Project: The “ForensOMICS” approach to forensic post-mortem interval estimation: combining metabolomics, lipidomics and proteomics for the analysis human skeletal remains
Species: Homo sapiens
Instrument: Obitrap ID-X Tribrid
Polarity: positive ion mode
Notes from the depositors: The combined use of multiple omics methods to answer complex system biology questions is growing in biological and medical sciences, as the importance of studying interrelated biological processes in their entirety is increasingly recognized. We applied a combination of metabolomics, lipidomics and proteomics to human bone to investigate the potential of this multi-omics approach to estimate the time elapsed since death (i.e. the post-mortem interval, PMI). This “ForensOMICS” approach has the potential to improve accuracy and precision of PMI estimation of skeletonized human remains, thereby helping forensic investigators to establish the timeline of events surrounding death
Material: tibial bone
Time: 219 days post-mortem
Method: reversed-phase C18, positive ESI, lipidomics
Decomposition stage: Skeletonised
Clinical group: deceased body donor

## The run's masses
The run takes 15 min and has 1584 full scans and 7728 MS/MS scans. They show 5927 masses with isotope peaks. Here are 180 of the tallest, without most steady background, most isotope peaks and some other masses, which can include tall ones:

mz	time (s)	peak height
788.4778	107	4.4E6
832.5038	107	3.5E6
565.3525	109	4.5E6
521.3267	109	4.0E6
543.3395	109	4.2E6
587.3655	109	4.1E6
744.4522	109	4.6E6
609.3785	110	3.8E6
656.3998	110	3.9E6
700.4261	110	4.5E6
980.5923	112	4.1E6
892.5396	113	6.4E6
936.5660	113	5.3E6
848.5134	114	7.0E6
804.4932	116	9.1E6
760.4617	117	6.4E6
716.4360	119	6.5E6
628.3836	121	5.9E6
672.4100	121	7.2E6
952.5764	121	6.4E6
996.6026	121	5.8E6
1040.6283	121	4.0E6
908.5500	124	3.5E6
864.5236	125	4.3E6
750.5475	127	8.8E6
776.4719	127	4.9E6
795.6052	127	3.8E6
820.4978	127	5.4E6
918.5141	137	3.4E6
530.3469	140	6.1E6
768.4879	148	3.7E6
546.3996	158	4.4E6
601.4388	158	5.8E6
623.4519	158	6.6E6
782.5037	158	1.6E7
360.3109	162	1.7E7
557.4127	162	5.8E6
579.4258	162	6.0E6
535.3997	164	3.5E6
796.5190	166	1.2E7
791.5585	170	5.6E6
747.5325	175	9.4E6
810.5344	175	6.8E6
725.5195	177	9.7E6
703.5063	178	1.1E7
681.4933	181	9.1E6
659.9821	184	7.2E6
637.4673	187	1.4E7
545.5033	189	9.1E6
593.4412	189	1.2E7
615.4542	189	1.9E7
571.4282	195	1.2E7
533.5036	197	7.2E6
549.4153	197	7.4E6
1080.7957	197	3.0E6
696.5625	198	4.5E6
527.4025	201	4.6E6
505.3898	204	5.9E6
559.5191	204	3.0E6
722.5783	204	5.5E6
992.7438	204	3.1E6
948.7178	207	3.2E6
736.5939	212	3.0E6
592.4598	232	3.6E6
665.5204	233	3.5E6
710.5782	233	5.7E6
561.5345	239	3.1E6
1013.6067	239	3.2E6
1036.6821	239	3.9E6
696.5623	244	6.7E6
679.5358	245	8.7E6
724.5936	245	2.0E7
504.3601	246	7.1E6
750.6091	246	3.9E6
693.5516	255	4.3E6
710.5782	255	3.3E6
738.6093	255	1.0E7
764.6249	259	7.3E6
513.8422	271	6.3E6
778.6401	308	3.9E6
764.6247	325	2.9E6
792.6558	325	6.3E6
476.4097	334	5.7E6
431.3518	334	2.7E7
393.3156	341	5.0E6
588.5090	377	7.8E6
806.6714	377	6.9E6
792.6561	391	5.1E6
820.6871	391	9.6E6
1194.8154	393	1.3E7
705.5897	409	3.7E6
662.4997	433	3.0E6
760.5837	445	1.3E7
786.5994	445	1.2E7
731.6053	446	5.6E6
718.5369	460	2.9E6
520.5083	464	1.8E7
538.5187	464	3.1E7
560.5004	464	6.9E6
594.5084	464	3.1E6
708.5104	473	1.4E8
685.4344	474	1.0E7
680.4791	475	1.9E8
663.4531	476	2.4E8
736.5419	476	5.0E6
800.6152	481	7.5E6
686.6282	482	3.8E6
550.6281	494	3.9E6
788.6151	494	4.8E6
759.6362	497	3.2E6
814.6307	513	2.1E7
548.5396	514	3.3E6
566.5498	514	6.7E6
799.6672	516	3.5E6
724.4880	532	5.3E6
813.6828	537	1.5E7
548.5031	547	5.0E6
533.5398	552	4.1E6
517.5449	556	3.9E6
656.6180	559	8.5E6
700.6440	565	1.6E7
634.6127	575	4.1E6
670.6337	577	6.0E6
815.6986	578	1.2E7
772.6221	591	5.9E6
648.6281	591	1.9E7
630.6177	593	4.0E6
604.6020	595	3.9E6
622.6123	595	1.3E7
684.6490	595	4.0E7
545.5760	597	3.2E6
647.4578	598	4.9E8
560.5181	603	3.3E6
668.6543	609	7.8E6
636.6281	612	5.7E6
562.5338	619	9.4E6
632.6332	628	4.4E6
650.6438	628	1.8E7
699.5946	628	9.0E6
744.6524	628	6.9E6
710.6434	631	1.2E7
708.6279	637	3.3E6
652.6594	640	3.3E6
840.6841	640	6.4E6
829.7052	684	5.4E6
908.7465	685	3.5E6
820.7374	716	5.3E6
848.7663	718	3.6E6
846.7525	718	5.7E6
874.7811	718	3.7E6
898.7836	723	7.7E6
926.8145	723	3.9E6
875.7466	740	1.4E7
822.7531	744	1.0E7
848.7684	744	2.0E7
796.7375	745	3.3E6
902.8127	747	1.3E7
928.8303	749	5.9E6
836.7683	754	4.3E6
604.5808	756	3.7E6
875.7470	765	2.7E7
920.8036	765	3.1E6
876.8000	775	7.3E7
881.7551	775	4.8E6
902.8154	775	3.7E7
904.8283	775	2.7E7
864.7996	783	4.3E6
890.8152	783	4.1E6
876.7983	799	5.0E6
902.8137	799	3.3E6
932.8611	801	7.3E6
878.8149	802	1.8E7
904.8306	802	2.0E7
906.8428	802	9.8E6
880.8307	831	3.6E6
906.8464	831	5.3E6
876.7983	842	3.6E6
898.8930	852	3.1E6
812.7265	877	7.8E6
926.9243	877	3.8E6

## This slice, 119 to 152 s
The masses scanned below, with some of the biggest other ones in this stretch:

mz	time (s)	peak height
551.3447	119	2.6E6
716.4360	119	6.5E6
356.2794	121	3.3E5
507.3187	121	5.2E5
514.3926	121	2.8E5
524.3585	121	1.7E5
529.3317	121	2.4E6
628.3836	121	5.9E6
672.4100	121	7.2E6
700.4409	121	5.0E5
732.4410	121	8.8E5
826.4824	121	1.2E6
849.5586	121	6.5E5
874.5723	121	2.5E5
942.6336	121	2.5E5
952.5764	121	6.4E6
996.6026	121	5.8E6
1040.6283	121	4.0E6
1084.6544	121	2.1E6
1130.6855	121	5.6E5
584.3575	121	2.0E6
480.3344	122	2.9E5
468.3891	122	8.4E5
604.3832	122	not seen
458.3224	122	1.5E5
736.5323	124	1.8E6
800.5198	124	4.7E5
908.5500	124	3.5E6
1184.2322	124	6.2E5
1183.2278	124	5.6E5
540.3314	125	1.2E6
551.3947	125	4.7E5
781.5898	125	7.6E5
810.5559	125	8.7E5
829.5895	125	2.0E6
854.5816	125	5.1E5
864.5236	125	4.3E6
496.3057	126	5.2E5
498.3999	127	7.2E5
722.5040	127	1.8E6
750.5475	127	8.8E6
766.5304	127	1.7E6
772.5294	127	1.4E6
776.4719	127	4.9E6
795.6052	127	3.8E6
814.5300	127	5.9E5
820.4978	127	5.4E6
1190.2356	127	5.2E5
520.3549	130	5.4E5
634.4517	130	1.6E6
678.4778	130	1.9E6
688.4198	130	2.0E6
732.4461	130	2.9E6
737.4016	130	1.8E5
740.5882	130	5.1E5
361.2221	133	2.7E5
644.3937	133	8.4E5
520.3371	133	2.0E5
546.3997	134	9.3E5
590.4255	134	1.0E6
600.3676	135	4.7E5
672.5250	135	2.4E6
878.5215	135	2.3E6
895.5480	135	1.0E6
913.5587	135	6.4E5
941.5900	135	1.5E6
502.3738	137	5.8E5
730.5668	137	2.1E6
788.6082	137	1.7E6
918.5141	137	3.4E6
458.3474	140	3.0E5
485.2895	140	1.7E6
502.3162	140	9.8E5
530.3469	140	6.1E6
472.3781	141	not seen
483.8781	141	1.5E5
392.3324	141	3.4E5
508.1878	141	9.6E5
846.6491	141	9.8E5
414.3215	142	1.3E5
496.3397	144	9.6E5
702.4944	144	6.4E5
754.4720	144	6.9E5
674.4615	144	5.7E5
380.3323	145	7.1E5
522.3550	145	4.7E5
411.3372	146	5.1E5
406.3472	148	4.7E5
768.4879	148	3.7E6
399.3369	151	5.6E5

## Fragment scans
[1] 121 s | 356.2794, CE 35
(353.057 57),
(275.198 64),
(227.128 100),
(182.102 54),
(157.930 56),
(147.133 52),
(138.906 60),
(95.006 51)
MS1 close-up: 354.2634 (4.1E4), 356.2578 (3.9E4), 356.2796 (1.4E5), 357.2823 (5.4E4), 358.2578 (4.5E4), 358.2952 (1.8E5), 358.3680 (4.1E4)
Ion formula C20H38NO4+; adduct and structure open. This scan alone may not settle the call.

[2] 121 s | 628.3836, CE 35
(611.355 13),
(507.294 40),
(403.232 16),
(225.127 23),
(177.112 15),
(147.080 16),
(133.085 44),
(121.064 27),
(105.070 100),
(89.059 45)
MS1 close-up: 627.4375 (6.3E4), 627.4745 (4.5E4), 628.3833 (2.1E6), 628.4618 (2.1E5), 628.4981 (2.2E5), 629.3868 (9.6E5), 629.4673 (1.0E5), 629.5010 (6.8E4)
Ion formula probably C36H54NO8+.

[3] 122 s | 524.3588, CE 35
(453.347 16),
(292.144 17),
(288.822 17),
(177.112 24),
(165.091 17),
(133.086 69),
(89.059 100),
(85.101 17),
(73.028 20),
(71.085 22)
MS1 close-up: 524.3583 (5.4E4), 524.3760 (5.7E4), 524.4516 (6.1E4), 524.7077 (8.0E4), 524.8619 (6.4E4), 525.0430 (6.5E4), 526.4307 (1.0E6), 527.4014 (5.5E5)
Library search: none. No formula scored well. Small ions: 165.091 C10H13O2+, 89.059 C4H9O2+, 85.101 C6H13+, 73.028 C3H5O2+, 71.085 C5H11+. Commonly read as 89.059 (polyethylene glycol unit), though other structures fit. The spectrum may be mixed.

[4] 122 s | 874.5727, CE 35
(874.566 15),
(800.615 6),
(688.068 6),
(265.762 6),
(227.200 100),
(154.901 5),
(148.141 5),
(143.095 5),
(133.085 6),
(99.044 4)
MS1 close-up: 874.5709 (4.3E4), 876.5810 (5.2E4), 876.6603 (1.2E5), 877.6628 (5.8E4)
Ion formula probably C42H84NO17+.

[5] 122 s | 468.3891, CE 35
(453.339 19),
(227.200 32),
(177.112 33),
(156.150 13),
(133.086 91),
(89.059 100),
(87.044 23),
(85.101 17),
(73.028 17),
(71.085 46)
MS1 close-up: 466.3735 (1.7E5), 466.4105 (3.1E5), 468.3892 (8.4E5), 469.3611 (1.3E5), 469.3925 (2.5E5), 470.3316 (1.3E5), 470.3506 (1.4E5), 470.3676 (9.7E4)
Ion C24H54NO7+, likely [M+NH4]+ of C24H50O7; structure open. This scan alone may not settle the call.
Possible structures for C24H50O7 [M+NH4]+ (probability):
Hexaethylene glycol monododecyl ether, CCCCCCCCCCCCOCCOCCOCCOCCOCCOCCO 0.28
none of these 0.72

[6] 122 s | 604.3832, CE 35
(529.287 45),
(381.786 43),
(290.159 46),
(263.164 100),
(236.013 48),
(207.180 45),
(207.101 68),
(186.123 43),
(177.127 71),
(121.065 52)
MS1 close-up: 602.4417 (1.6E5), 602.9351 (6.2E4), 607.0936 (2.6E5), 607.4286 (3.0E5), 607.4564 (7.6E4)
Ion formula probably C34H54NO8+.

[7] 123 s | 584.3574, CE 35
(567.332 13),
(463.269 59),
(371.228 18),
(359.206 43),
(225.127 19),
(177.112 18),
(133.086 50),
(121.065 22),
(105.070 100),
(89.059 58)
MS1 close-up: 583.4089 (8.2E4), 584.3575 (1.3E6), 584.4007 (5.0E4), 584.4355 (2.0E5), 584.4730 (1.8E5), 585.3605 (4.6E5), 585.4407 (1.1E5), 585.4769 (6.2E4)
Fragments: 463.269 C26H39O7+, 359.206 C18H31O7+, 105.070 C8H9+. Precursor ion composition C34H50NO7+; no structure assigned.

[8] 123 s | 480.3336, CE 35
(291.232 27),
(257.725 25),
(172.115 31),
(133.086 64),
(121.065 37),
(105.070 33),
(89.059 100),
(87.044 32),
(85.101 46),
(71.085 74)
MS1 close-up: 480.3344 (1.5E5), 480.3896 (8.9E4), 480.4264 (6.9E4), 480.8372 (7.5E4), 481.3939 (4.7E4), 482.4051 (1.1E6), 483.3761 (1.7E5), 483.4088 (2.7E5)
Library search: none. Ranked ion formulas (unconfirmed): C24H50NO6S+ 0.27. Small ions: 121.065 C8H9O+, 105.070 C8H9+, 89.059 C4H9O2+, 85.101 C6H13+, 71.085 C5H11+. Commonly read as 89.059 (polyethylene glycol unit), though other structures fit. The spectrum may be mixed.

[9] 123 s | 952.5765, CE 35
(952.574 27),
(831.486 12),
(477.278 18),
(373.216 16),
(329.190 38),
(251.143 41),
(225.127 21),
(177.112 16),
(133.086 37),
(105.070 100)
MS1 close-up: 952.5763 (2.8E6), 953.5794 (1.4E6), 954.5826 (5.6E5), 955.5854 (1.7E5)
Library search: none. No formula scored well. Small ions: 105.070 C8H9+.

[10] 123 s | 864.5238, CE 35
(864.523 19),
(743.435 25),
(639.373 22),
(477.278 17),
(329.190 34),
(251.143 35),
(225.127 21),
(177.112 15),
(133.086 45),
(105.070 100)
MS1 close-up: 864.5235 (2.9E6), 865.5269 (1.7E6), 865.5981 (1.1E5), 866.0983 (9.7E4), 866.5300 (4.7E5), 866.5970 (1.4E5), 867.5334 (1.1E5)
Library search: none. No formula scored well. Small ions: 105.070 C8H9+.

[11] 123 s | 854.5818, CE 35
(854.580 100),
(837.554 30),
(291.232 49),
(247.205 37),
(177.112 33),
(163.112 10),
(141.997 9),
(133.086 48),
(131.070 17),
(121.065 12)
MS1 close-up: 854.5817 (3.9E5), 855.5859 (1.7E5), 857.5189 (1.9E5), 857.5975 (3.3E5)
[M+NH4]+ of C43H80O15; best candidate, uncertain: CCCCCCCCCc1ccc(OCCOCCOCCOCCOCCOCCOCCOCCOCCOCCOCCOCCOCCOCCO)cc1.
Possible structures for C43H80O15 [M+NH4]+ (probability):
CCCCCCCCCc1ccc(OCCOCCOCCOCCOCCOCCOCCOCCOCCOCCOCCOCCOCCOCCO)cc1 0.60
CCC(C)CCC(CC)c1ccc(OCCOCCOCCOCCOCCOCCOCCOCCOCCOCCOCCOCCOCCOCCO)cc1 0.03
none of these 0.37

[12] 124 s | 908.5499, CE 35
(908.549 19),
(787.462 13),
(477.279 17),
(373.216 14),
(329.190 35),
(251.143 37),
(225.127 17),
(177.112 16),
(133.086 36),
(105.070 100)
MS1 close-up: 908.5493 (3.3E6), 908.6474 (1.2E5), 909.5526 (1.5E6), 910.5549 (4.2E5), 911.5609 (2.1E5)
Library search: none. No formula scored well. Small ions: 105.070 C8H9+.

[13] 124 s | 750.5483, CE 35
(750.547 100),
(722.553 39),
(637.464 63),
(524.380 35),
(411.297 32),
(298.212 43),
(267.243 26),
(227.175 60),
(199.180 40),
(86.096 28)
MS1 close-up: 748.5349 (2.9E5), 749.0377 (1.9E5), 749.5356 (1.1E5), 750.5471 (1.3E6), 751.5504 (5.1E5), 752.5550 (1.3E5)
Ion C39H72N7O7+, likely [M+H]+ of C39H71N7O7; structure open.
Possible structures for C39H71N7O7 [M+H]+ (probability):
CC(C)CC1NC(=O)C(C)NC(=O)C(CC(C)C)NC(=O)C(CC(C)C)NC(=O)C(CC(C)C)NC(=O)C(CC(C)C)NC(=O)C(CC(C)C)NC1=O (in silico) 0.13
none of these 0.87

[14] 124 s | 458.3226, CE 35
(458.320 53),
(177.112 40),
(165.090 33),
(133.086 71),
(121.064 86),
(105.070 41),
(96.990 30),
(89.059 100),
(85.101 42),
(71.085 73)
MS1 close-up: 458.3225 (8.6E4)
Ion formula probably C26H45NNaO4+. This ion alone may not settle the call.

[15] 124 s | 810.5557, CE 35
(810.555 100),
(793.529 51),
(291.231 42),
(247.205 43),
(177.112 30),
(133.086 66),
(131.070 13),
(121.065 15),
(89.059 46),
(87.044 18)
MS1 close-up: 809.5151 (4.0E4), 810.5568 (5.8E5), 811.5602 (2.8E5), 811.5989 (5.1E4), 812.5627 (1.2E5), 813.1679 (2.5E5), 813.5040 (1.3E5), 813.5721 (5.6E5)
Tentatively CCCCCCCCCc1ccc(OCCOCCOCCOCCOCCOCCOCCOCCOCCOCCOCCOCCOCCO)cc1 or a related isomer (C41H76O14, [M+NH4]+).
Possible structures for C41H76O14 [M+NH4]+ (probability):
CCCCCCCCCc1ccc(OCCOCCOCCOCCOCCOCCOCCOCCOCCOCCOCCOCCOCCO)cc1 0.23
CCCCCCC(C)(C)c1ccc(OCCOCCOCCOCCOCCOCCOCCOCCOCCOCCOCCOCCOCCO)cc1 0.05
CCC(C)CCC(CC)c1ccc(OCCOCCOCCOCCOCCOCCOCCOCCOCCOCCOCCOCCOCCO)cc1 0.05
CCCCCC(C)(CC)c1ccc(OCCOCCOCCOCCOCCOCCOCCOCCOCCOCCOCCOCCOCCO)cc1 0.03
none of these 0.64

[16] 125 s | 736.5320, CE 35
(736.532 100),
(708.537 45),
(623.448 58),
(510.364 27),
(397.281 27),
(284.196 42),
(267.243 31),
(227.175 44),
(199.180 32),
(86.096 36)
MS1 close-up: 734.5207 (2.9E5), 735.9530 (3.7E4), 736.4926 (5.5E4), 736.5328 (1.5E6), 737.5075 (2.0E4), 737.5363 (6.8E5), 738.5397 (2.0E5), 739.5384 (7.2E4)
Ion C38H70N7O7+, likely [M+H]+ of C38H69N7O7; structure open. Likely class: Carboxylic acids and derivatives.

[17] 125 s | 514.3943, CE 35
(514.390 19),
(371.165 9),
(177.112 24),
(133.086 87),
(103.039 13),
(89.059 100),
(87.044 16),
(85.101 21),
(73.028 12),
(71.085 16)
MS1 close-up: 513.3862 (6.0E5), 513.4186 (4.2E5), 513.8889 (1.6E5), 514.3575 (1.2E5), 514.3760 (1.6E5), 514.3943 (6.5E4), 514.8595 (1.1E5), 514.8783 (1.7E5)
Peaks explained: 177.112 C8H17O4+, 89.059 C4H9O2+, 85.101 C6H13+, 71.085 C5H11+. Tentatively CCCCCCCCCOCCOCCOCCOCCOCCOCCOCCOCCO or a related isomer (C25H52O9, [M+NH4]+). The spectrum may be mixed.
Possible structures for C25H52O9 [M+NH4]+ (probability):
CCCCCCCCCOCCOCCOCCOCCOCCOCCOCCOCCO 0.27
CC(C)CCCCCCOCCOCCOCCOCCOCCOCCOCCOCCO (in silico) 0.03
none of these 0.70

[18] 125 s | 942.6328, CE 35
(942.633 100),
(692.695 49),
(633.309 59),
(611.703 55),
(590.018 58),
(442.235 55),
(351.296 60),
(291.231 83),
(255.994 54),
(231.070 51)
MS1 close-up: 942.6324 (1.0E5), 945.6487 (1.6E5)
Ion formula probably C47H92NO17+. This scan alone may not settle the call.

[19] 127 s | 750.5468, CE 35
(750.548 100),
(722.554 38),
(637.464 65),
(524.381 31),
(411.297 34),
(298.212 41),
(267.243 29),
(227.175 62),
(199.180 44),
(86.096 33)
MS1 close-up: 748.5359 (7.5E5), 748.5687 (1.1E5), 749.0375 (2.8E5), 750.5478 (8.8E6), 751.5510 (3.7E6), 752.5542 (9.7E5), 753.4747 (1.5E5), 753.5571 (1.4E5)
Peaks explained: 227.175 C12H23N2O2+, 199.180 C11H23N2O+. Ion C39H72N7O7+, likely [M+H]+ of C39H71N7O7; structure open.
Possible structures for C39H71N7O7 [M+H]+ (probability):
CC(C)CC1NC(=O)C(C)NC(=O)C(CC(C)C)NC(=O)C(CC(C)C)NC(=O)C(CC(C)C)NC(=O)C(CC(C)C)NC(=O)C(CC(C)C)NC1=O (in silico) 0.13
none of these 0.87

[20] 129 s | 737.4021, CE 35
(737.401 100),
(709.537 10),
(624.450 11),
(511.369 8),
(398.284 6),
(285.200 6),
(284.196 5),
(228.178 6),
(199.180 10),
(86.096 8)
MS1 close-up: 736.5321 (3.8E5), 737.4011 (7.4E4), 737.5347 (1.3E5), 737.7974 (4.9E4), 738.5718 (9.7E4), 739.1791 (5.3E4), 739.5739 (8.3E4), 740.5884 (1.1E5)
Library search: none. No formula scored well. Small ions: 86.096 C5H12N+. Commonly read as 86.096 (leucine or isoleucine immonium), though other structures fit. The spectrum may be mixed.

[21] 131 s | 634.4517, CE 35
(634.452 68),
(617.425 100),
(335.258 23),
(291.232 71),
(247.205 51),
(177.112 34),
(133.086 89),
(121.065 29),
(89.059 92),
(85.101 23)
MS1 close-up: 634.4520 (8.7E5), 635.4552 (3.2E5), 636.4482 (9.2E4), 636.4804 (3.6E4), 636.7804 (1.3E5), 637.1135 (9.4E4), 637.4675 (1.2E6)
Assigned ions: 617.425 C33H61O10+, 291.232 C19H31O2+, 247.205 C17H27O+, 89.059 C4H9O2+. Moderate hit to Nonoxynol-9, CCCCCCCCCc1ccc(OCCOCCOCCOCCOCCOCCOCCOCCOCCO)cc1; C33H60O10 as [M+NH4]+. The formula is firmer than the structure.

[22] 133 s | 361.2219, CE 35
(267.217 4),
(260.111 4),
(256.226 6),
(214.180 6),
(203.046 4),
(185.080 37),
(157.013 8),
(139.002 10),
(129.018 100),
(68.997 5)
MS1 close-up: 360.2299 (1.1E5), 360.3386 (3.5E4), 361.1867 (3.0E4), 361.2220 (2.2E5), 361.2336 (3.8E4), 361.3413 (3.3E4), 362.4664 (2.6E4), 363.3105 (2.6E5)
Tributyl citrate, C18H32O7, [M+H]+, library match (level 2). SMILES CCCCOC(=O)CC(O)(CC(=O)OCCCC)C(=O)OCCCC No standard was run, so an isomer is possible.

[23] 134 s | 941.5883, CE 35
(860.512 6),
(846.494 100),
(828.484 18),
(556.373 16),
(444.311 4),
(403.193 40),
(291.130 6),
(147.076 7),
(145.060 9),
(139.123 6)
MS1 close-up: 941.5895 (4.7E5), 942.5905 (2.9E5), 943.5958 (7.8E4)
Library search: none. No formula scored well. Small ions: 147.076 C5H11N2O3+, 145.060 C5H9N2O3+, 139.123 C8H15N2+.

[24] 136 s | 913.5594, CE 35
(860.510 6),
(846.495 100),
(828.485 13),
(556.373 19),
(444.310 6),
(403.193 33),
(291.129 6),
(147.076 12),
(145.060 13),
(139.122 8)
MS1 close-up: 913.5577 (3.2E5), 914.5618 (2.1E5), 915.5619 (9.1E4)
Assigned ions: 846.495 C42H68N7O11+, 556.373 C32H50N3O5+, 403.193 C15H27N6O7+. Ion C43H77N8O13+, likely [M+NH4]+ of C43H73N7O13; structure open.
Possible structures for C43H73N7O13 [M+NH4]+ (probability):
Verucopeptin, CCC(C)CC(C)CC(C)C=C(C)C1OC(O)(C(C)(O)C(=O)NC2C(=O)N3NCCCC3C(=O)N(O)CC(=O)N(C)CC(=O)NCC(=O)N(C)CC(=O)OC2C(C)C)CCC1OC 0.44
CCC(C)CC(C)CC(C)C=C(C)C(O)C(CCC(=O)C(C)(O)C(=O)N1C(=O)CN(C)C(=O)CNC(=O)CN(C)C(=O)CN(O)C(=O)C2CCCNN2C(=O)C1C(O)C(C)C)OC 0.04
none of these 0.52

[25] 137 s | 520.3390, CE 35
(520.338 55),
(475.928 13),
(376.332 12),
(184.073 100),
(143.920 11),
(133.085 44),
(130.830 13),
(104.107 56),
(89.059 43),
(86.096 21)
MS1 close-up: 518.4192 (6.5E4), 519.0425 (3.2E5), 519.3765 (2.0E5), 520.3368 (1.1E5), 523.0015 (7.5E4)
Assigned product ions: 184.073 C5H15NO4P+, 104.107 C5H14NO+, 86.096 C5H12N+. Level 3: LPC 18:2 | C26H50NO7P | [M+H]+. The chain is known only by its carbons and double bonds.

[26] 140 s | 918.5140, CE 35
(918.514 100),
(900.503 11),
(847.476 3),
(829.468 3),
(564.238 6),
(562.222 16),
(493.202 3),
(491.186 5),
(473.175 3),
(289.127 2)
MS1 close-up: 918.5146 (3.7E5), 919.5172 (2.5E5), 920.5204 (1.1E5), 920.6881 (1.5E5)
Tentatively Verucopeptin, CCC(C)CC(C)CC(C)C=C(C)C1OC(O)(C(C)(O)C(=O)NC2C(=O)N3NCCCC3C(=O)N(O)CC(=O)N(C)CC(=O)NCC(=O)N(C)CC(=O)OC2C(C)C)CCC1OC or a related isomer (C43H73N7O13, [M+Na]+).
Possible structures for C43H73N7O13 [M+Na]+ (probability):
Verucopeptin, CCC(C)CC(C)CC(C)C=C(C)C1OC(O)(C(C)(O)C(=O)NC2C(=O)N3NCCCC3C(=O)N(O)CC(=O)N(C)CC(=O)NCC(=O)N(C)CC(=O)OC2C(C)C)CCC1OC 0.41
CCC(C)CC(C)CC(C)C=C(C)C(O)C(CCC(=O)C(C)(O)C(=O)N1C(=O)CN(C)C(=O)CNC(=O)CN(C)C(=O)CN(O)C(=O)C2CCCNN2C(=O)C1C(O)C(C)C)OC 0.08
none of these 0.51

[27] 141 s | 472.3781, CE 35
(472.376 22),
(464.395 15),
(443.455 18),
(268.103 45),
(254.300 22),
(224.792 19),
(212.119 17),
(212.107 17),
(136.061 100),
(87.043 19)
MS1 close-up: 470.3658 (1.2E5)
Ion formula probably C30H50NO3+. This scan alone may not settle the call. Some main peaks are unassigned, so the spectrum may be mixed.

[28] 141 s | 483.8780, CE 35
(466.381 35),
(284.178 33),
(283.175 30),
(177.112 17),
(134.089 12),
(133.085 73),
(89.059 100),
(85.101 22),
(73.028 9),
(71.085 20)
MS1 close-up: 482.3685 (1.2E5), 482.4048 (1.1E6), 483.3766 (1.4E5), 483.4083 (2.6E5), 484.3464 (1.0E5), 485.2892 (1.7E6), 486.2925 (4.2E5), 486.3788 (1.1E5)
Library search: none. No formula scored well. Small ions: 89.059 C4H9O2+, 85.101 C6H13+, 73.028 C3H5O2+, 71.085 C5H11+. Commonly read as 89.059 (polyethylene glycol unit), though other structures fit.

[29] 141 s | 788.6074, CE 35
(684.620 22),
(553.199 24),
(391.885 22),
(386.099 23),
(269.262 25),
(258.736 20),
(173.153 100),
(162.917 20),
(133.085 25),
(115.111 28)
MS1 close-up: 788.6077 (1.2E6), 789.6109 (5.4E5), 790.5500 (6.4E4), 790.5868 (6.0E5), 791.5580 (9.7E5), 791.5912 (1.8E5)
Ion formula probably C40H86NO13+. This scan alone may not settle the call.
Possible structures for C40H82O13 [M+NH4]+ (probability):
CCCCCCCCCCCCCCCCOCCOCCOCCOCCOCCOCCOCCOCCOCCOCCOCCOCCO 0.18
CCCCCCCCCCOCCOCCOCCOCCOCCOCCOCCOCCOCCOCCOCCOCCOCCCCCC 0.03
none of these 0.79

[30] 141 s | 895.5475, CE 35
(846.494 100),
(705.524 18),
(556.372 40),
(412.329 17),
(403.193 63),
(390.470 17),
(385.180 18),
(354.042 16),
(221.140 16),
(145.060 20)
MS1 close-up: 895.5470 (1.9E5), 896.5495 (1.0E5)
Ion formula probably C43H75N8O12+. This ion alone may not settle the call.

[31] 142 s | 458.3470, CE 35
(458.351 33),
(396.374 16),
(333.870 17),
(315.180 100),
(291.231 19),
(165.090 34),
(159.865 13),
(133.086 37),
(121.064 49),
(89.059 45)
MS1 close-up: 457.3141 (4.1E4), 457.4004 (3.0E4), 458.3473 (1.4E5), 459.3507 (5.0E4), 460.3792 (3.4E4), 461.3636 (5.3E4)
Ion C25H48NO6+, likely [M+NH4]+ of C25H44O6; structure open.
Possible structures for C25H44O6 [M+NH4]+ (probability):
CCCCCCC(C)(C)c1ccc(OCCOCCOCCOCCOCCO)cc1 0.28
CCCCCCCCCc1ccc(OCCOCCOCCOCCOCCO)cc1 0.14
none of these 0.58

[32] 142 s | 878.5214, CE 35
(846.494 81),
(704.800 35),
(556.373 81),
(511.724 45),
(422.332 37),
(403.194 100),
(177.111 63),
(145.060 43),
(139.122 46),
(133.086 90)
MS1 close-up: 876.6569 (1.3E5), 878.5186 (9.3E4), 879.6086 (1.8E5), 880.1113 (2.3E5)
Comes out with scan 24, and together they fit one molecule, C43H73N7O13, as [M+NH4]+ there and [M+H-H2O]+ here. Without that clue: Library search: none. No formula scored well. Losses from the precursor: CH4O to 846.494. Small ions: 145.060 C5H9N2O3+, 139.122 C8H15N2+.

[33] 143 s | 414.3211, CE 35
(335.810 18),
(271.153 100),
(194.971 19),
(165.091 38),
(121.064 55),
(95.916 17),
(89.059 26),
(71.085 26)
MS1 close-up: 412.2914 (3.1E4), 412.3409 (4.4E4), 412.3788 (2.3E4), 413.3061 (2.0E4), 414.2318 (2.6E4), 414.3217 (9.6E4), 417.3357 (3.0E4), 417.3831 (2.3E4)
Ion formula C23H44NO5+; adduct and structure open.

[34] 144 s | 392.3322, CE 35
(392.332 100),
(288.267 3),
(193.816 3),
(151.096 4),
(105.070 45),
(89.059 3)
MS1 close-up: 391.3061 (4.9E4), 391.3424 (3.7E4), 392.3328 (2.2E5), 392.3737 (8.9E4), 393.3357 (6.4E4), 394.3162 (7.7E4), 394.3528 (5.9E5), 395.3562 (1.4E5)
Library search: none. No formula scored well. Small ions: 151.096 C6H15O4+, 105.070 C8H9+, 89.059 C4H9O2+.

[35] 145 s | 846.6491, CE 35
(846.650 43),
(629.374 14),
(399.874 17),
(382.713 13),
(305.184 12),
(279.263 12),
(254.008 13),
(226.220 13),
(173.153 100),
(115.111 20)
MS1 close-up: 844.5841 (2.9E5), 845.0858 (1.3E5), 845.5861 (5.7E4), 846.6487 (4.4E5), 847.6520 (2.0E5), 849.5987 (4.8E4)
Ion C43H92NO14+, likely [M+NH4]+ of C43H88O14; structure open. Likely class: Organooxygen compounds. This scan alone may not settle the call.
Possible structures for C43H88O14 [M+NH4]+ (probability):
CCCCOCC(C)OCC(C)OCC(C)OCC(C)OCC(C)OCC(C)OCC(C)OCC(C)OCC(C)OCC(C)OCC(C)OCC(C)OCC(C)O (in silico) 0.12
CCCCOC(C)COC(C)COC(C)COC(C)COC(C)COC(C)COC(C)COC(C)COC(C)COC(C)COC(C)COC(C)COC(C)CO 0.07
none of these 0.81

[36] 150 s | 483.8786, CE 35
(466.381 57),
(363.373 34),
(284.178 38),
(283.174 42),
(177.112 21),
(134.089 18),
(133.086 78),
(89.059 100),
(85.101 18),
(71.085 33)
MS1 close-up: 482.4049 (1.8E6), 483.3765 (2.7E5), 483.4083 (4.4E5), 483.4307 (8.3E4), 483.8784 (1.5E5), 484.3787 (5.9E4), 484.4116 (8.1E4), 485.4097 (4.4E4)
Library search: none. No formula scored well. Small ions: 89.059 C4H9O2+, 85.101 C6H13+, 71.085 C5H11+. Commonly read as 89.059 (polyethylene glycol unit), though other structures fit. The spectrum may be mixed.

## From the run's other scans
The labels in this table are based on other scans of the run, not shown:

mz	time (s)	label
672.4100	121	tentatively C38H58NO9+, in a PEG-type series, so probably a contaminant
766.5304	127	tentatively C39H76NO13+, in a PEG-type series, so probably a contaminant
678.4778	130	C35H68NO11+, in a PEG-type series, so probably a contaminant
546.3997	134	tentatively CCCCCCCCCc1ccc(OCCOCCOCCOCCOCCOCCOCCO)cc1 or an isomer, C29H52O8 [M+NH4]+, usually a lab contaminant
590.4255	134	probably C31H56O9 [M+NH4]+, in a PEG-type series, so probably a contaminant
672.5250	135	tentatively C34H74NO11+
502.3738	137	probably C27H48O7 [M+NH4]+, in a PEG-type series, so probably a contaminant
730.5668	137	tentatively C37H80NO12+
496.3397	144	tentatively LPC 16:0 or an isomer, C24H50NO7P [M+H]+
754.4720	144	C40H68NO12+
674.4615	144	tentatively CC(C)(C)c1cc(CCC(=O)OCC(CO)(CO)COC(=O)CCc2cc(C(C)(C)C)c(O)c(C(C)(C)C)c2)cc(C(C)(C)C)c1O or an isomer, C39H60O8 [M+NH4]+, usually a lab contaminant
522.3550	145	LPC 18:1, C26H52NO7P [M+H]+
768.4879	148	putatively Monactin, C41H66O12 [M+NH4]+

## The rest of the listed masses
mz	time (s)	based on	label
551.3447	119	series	probably a PEG-type polymer or detergent, in a series with steps of C2H4O
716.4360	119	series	probably a PEG-type polymer or detergent, in a series with steps of C2H4O
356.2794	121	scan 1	probably C20H38NO4+
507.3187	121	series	probably a PEG-type polymer or detergent, in a series with steps of C2H4O
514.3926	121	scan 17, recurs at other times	tentatively CCCCCCCCCOCCOCCOCCOCCOCCOCCOCCOCCO or an isomer, C25H52O9 [M+NH4]+ (the spectrum may be mixed), usually a lab contaminant (perhaps background, or a peak's tail)
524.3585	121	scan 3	unlabelled
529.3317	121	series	probably a PEG-type polymer or detergent, in a series with steps of C2H4O
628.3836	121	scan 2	tentatively C36H54NO8+, in a PEG-type series, so probably a contaminant
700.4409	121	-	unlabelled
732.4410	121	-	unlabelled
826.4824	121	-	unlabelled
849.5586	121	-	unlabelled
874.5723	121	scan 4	tentatively C42H84NO17+
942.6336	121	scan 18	tentatively C47H92NO17+
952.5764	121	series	probably a PEG-type polymer or detergent, in a series with steps of C2H4O
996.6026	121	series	probably a PEG-type polymer or detergent, in a series with steps of C2H4O
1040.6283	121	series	probably a PEG-type polymer or detergent, in a series with steps of C2H4O
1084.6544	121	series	probably a PEG-type polymer or detergent, in a series with steps of C2H4O
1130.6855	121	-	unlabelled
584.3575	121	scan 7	C34H50NO7+, in a PEG-type series, so probably a contaminant
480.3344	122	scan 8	unlabelled
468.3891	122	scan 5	probably C24H50O7 [M+NH4]+
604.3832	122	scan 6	tentatively C34H54NO8+ (not in the survey scan, so doubtful)
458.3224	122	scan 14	tentatively C26H45NNaO4+
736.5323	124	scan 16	probably C38H69N7O7 [M+H]+
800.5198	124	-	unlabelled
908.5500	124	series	probably a PEG-type polymer or detergent, in a series with steps of C2H4O
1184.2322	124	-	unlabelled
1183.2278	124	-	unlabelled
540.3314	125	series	probably a PEG-type polymer or detergent, in a series with steps of C2H4O
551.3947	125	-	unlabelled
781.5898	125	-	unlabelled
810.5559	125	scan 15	tentatively CCCCCCCCCc1ccc(OCCOCCOCCOCCOCCOCCOCCOCCOCCOCCOCCOCCOCCO)cc1 or an isomer, C41H76O14 [M+NH4]+, usually a lab contaminant
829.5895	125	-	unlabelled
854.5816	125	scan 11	tentatively CCCCCCCCCc1ccc(OCCOCCOCCOCCOCCOCCOCCOCCOCCOCCOCCOCCOCCOCCO)cc1, C43H80O15 [M+NH4]+, usually a lab contaminant
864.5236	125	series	probably a PEG-type polymer or detergent, in a series with steps of C2H4O
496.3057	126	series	probably a PEG-type polymer or detergent, in a series with steps of C2H4O
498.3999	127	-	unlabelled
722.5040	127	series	probably a PEG-type polymer or detergent, in a series with steps of C2H4O
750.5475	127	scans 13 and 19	probably C39H71N7O7 [M+H]+
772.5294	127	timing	probably [M+Na]+ of the molecule that gives 750.5475 (C39H71N7O7)
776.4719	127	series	probably a PEG-type polymer or detergent, in a series with steps of C2H4O
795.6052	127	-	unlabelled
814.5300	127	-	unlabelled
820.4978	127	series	probably a PEG-type polymer or detergent, in a series with steps of C2H4O
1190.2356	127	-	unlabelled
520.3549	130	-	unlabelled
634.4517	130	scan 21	tentatively Nonoxynol-9 or an isomer, C33H60O10 [M+NH4]+, usually a lab contaminant
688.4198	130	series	probably a PEG-type polymer or detergent, in a series with steps of C2H4O
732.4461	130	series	probably a PEG-type polymer or detergent, in a series with steps of C2H4O
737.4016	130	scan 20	unlabelled
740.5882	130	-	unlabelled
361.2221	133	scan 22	putatively Tributyl citrate, C18H32O7 [M+H]+, usually a lab contaminant
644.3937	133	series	probably a PEG-type polymer or detergent, in a series with steps of C2H4O
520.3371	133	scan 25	LPC 18:2, C26H50NO7P [M+H]+
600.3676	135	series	probably a PEG-type polymer or detergent, in a series with steps of C2H4O
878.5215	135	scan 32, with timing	probably [M+H-H2O]+ of the molecule that gives 913.5587 (C43H73N7O13)
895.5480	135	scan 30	tentatively C43H75N8O12+
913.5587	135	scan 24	probably C43H73N7O13 [M+NH4]+
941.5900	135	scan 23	unlabelled
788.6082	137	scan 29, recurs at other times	tentatively C40H86NO13+ (perhaps background, or a peak's tail)
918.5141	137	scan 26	tentatively Verucopeptin or an isomer, C43H73N7O13 [M+Na]+
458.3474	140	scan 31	probably C25H44O6 [M+NH4]+
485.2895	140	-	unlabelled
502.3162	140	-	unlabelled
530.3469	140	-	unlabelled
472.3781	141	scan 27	tentatively C30H50NO3+ (the spectrum may be mixed) (not in the survey scan, so doubtful)
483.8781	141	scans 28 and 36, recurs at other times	unlabelled (perhaps background, or a peak's tail)
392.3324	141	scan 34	unlabelled
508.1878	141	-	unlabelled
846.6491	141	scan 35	probably C43H88O14 [M+NH4]+
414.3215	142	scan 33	C23H44NO5+
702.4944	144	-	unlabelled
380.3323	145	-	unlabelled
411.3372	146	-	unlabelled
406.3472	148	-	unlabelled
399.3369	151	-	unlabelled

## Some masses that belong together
- At 127 s, 2 masses probably come from one molecule, C39H71N7O7: 750.5475 [M+H]+ and 772.5294 [M+Na]+.
- At 135 s, 2 masses probably come from one molecule, C43H73N7O13: 913.5587 [M+NH4]+ and 878.5215 [M+H-H2O]+.